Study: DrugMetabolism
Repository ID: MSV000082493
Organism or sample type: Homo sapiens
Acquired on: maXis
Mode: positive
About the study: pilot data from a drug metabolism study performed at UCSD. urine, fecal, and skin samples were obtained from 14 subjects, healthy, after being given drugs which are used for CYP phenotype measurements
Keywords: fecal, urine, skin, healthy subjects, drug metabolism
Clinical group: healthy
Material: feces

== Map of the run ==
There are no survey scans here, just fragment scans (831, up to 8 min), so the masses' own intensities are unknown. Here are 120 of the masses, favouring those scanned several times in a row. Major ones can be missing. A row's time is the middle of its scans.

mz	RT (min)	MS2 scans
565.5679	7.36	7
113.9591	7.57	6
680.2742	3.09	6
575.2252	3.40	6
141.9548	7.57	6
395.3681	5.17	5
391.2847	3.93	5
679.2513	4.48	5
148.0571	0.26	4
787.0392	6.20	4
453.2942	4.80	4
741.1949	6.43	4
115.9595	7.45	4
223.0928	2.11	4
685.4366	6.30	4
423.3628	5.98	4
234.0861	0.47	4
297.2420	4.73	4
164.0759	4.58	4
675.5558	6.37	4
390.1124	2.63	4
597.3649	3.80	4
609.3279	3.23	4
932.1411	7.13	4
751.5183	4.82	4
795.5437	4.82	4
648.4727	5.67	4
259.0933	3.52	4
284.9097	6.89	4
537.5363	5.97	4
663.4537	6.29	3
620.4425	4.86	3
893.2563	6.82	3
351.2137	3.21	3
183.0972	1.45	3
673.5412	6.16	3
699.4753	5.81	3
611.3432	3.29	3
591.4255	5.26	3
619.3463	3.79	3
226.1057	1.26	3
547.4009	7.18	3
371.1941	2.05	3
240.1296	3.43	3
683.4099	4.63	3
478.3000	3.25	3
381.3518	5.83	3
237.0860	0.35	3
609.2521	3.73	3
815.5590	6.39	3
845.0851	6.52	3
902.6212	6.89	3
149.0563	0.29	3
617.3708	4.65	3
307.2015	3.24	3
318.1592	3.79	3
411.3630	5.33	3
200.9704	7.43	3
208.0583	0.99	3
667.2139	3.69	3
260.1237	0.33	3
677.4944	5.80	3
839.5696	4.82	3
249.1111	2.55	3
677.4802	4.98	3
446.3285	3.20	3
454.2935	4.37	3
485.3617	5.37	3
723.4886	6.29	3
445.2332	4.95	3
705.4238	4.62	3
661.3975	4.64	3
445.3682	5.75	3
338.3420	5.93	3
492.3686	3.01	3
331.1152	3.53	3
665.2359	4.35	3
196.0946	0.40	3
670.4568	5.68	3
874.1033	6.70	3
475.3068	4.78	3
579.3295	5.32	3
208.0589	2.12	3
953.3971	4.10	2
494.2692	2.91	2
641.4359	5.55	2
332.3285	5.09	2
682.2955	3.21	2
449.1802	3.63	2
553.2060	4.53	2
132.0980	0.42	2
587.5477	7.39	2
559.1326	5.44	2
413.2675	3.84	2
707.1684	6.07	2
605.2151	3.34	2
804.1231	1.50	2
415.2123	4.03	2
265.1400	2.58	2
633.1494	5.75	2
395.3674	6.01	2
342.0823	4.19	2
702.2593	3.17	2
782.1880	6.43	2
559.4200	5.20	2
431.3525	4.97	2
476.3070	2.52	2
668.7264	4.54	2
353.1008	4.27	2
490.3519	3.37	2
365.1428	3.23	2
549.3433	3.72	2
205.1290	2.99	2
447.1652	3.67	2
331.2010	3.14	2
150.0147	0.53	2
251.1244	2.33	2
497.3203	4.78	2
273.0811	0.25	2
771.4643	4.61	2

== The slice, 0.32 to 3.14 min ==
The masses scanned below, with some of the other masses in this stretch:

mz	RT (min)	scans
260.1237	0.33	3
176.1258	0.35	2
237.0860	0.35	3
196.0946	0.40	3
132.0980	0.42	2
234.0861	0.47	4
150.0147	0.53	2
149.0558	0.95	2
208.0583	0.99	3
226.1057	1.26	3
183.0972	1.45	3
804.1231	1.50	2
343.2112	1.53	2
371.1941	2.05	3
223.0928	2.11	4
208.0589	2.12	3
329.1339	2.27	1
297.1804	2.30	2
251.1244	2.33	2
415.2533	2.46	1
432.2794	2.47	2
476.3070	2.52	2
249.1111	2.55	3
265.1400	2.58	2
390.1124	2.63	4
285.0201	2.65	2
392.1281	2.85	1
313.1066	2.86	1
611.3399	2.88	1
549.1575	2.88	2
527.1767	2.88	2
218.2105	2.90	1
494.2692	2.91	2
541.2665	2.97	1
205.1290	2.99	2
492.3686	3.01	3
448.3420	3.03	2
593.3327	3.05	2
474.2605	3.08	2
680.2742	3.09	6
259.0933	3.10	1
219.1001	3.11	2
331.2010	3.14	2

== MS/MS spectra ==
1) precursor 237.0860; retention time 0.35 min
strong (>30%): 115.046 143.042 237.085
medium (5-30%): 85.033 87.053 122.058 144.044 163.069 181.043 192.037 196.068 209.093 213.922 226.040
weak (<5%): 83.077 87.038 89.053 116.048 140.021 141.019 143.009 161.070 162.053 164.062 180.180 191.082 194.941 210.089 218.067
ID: Tentative composition C9H14N2NaO4+. This ion alone may not settle the call.
Assigned peaks: 237.085: C9H14N2NaO4+ precursor; 163.069: C5H11N2O4+ (loss of C4H3Na); 162.053: C7H9NNaO2+ (loss of C2H5NO2); 143.042: C3H8N2NaO3+ (loss of C6H6O); 141.019: C6H5O4+ (loss of C3H9N2Na); 115.046: C2H8N2NaO2+ (loss of C7H6O2); 87.053: C3H7N2O+ (loss of C6H7NaO3)

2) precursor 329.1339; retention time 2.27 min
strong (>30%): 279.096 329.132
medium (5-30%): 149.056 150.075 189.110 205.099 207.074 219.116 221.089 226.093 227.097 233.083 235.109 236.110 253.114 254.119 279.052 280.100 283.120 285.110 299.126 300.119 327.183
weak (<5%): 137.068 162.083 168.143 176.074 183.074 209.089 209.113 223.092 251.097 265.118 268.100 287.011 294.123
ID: Ion C14H21N2O7+, likely [M+H]+ of C14H20N2O7; structure open. This scan alone may not settle the call.
Assigned peaks: 329.132: C14H21N2O7+ precursor; 299.126: C13H19N2O6+ (loss of CH2O); 285.110: C12H17N2O6+ (loss of C2H4O); 279.096: C13H15N2O5+; 265.118: C13H17N2O4+ (loss of CH2O2 + H2O); 235.109: C12H15N2O3+ (loss of C2H6O4); 226.093: C7H16NO7+ (loss of C7H5N); 223.092: C7H15N2O6+ (loss of C7H6O); 207.074: C10H11N2O3+ (loss of C4H10O4); 189.110: C9H17O4+ (loss of C5H4N2O3); 183.074: C8H11N2O3+ (loss of C6H10O4); 150.075: C5H12NO4+ (loss of C9H9NO3); 149.056: C4H9N2O4+ (loss of C10H12O3)
Chance of each structure for C14H20N2O7 [M+H]+: 10% COC1=C(NC(C(=O)O)C(C)O)C=C(CO)CC1=NCC(=O)O (in silico); 90% not listed

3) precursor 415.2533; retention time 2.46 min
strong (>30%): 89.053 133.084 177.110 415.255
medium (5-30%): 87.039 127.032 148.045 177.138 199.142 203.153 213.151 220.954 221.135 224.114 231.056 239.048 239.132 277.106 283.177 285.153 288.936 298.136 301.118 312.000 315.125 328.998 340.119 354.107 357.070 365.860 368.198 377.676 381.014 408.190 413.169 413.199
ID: Likely Nonaethylene glycol, OCCOCCOCCOCCOCCOCCOCCOCCOCCO (C18H38O10, [M+H]+).

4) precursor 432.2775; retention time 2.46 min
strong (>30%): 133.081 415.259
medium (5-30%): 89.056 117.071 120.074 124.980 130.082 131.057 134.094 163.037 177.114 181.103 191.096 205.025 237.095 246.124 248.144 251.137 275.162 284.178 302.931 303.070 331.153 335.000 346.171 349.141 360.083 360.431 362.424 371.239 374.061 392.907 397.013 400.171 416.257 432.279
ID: Appears at about the same time as scan 3, and the two masses fit one molecule, C18H38O10, as [M+H]+ there and [M+NH4]+ here. So this ion is probably C18H42NO10+.

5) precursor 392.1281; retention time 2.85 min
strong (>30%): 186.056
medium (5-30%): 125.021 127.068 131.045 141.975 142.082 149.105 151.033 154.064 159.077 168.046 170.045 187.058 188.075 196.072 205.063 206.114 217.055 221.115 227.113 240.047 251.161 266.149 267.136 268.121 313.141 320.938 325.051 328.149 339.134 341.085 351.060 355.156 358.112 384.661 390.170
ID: Candidate ion formulas, none certain: C16H21F3N3O3S+ 0.31. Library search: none.

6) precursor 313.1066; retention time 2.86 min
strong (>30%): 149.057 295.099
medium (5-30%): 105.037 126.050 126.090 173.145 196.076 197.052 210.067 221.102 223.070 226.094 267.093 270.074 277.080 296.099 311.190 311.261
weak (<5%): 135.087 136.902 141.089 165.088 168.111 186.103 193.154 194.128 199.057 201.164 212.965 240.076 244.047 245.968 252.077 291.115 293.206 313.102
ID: The ion is C18H17O5+. This scan alone may not settle the call. Much of the strong signal is not assigned to this ion.

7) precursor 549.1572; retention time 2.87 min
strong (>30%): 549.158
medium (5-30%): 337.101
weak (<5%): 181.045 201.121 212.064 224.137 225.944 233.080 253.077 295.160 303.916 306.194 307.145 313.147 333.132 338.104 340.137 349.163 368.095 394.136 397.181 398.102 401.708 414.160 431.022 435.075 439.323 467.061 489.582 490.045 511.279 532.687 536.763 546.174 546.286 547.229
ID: Ion C24H30NaO13+, likely [M+Na]+ of C24H30O13; structure open. This ion alone may not settle the call.
Assigned peaks: 549.158: C24H30NaO13+ precursor; 337.101: C18H18NaO5+; 313.147: C12H25O9+; 233.080: C13H13O4+; 181.045: C7H10NaO4+

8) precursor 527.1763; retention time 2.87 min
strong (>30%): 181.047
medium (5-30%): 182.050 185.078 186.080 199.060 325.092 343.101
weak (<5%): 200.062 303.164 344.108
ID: Appears at about the same time as scan 7, and the two masses fit one molecule, C24H30O13, as [M+Na]+ there and [M+H]+ here. [M+H]+ of C24H30O13; a weak lead is COc1cc(C(=O)OCC2OC(Oc3cc(OC)c(OC)c(OC)c3)C(O)C(O)C2O)cc(OC)c1O or something close to it.
Assigned peaks: 343.101: C15H19O9+ (loss of C9H12O4); 325.092: C15H17O8+; 199.060: C9H11O5+; 185.078: C9H13O4+; 181.047: C9H9O4+
Chance of each structure for C24H30O13 [M+H]+: 12% COc1cc(C(=O)OCC2OC(Oc3cc(OC)c(OC)c(OC)c3)C(O)C(O)C2O)cc(OC)c1O; 4% COc1cc(OC)c(OC2OC(COC(=O)c3cc(OC)c(O)c(OC)c3)C(O)C(O)C2O)c(OC)c1 (in silico); 84% not listed

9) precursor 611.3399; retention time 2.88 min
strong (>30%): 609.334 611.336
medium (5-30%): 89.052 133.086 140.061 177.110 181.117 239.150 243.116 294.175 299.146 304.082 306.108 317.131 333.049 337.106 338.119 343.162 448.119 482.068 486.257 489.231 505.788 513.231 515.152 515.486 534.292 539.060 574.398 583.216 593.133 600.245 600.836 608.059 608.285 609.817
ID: Tentative composition C33H47N4O7+. This scan alone may not settle the call.

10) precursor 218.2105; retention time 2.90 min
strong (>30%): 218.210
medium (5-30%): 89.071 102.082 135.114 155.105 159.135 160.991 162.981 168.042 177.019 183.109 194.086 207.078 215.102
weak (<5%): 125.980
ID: The ion is C12H28NO2+. This scan alone may not settle the call.

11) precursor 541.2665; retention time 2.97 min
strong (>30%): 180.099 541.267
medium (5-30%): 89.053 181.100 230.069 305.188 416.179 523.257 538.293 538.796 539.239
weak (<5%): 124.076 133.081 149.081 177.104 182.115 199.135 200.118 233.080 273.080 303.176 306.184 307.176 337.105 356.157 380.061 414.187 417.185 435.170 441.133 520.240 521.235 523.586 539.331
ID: Tentative composition C27H41O11+. This scan alone may not settle the call.
Assigned peaks: 541.267: C27H41O11+ precursor; 303.176: C15H27O6+; 233.080: C13H13O4+
Chance of each structure for C27H40O11 [M+H]+: 19% CC12CCC(OC3OC(C(=O)O)C(O)C(O)C3O)CC1CCC1C2C(=O)CC2(C)C1CCC2(O)C(=O)CO; 4% CC12CCC(O)CC1CCC1C2C(=O)CC2(C)C1CCC2(O)C(=O)COC1OC(C(=O)O)C(O)C(O)C1O; 77% not listed

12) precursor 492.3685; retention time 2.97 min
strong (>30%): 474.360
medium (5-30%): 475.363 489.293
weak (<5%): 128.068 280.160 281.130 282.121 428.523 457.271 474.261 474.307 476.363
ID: Tentative composition C29H50NO5+. This scan alone may not settle the call.
Assigned peaks: 474.360: C29H48NO4+ (loss of H2O)

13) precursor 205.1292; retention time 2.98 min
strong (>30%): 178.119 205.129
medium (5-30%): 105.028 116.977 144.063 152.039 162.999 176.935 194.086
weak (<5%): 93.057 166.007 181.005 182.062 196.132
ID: The ion is C10H18N2NaO+. This scan alone may not settle the call.

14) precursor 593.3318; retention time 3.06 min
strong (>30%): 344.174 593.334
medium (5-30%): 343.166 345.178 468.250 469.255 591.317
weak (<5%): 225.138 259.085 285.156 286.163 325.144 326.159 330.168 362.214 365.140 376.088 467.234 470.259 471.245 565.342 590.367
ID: Ion C33H45N4O6+, likely [M+H]+ of C33H44N4O6; structure open.
Assigned peaks: 593.334: C33H45N4O6+ precursor; 565.342: C32H45N4O5+ (loss of CO); 469.255: C28H37O6+ (loss of C5H8N4); 467.234: C30H31N2O3+; 344.174: C22H22N3O+; 286.163: C14H24NO5+; 225.138: C15H17N2+
Chance of each structure for C33H44N4O6 [M+H]+: 12% CCC1=C(C)C(=O)NC1CC1=NC(=Cc2[nH]c(CC3NC(=O)C(CC)C3C)c(C)c2CCC(=O)O)C(CCC(=O)O)=C1C (in silico); 4% CCC=C(C)C(Cc1[nH]c(C=C2N=C(CC3NC(=O)C(C)=C3CC)C(C)=C2CCC(=O)O)c(CCC(=O)O)c1C)NC=O; 84% not listed

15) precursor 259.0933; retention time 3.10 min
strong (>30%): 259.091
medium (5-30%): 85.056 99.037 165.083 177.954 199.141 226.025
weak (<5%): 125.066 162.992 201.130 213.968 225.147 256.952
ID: Tentative composition C13H16NaO4+. This ion alone may not settle the call.

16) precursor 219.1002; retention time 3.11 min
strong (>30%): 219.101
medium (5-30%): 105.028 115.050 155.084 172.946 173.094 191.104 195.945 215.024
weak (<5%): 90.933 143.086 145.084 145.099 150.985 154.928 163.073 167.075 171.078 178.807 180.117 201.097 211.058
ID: Tentative composition C13H15O3+.

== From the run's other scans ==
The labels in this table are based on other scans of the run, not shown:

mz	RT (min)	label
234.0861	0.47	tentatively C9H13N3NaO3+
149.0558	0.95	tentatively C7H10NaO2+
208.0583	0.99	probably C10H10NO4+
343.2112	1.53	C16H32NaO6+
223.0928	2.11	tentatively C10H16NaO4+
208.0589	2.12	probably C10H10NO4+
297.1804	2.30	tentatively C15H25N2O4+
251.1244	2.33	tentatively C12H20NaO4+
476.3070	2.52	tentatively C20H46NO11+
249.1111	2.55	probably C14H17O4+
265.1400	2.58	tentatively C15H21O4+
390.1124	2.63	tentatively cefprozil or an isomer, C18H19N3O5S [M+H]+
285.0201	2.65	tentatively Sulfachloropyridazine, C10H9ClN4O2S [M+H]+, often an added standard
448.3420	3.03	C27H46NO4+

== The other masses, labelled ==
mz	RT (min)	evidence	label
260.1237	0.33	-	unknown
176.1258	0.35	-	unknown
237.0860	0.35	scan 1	tentatively C9H14N2NaO4+
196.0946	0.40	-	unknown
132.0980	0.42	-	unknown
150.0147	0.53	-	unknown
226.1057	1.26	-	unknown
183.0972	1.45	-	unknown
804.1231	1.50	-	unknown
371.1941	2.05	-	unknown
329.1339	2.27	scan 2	probably C14H20N2O7 [M+H]+
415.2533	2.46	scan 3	likely Nonaethylene glycol, C18H38O10 [M+H]+, usually a lab contaminant
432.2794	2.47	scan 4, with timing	probably [M+NH4]+ of the molecule that gives 415.2533 (likely Nonaethylene glycol), usually a lab contaminant
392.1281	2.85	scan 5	unknown
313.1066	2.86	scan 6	probably C18H17O5+ (the spectrum may be mixed)
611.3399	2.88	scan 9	tentatively C33H47N4O7+
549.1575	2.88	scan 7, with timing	probably [M+Na]+ of the molecule that gives 527.1767 (C24H30O13)
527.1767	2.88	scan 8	tentatively COc1cc(C(=O)OCC2OC(Oc3cc(OC)c(OC)c(OC)c3)C(O)C(O)C2O)cc(OC)c1O or an isomer, C24H30O13 [M+H]+
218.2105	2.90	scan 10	probably C12H28NO2+
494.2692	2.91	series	probably an ethoxylated polymer, in a series with steps of C2H4O
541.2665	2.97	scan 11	tentatively C27H41O11+
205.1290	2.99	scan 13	probably C10H18N2NaO+
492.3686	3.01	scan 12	tentatively C29H50NO5+
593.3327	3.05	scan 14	probably C33H44N4O6 [M+H]+
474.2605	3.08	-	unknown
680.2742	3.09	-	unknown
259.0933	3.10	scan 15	tentatively C13H16NaO4+
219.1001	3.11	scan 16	tentatively C13H15O3+
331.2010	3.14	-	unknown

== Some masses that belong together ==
- At 2.46 min, 2 masses probably come from one molecule, likely Nonaethylene glycol (C18H38O10), usually a lab contaminant: 415.2533 [M+H]+ and 432.2794 [M+NH4]+.
- At 2.88 min, 2 masses probably come from one molecule, tentatively COc1cc(C(=O)OCC2OC(Oc3cc(OC)c(OC)c(OC)c3)C(O)C(O)C2O)cc(OC)c1O or an isomer (C24H30O13): 527.1767 [M+H]+ and 549.1575 [M+Na]+.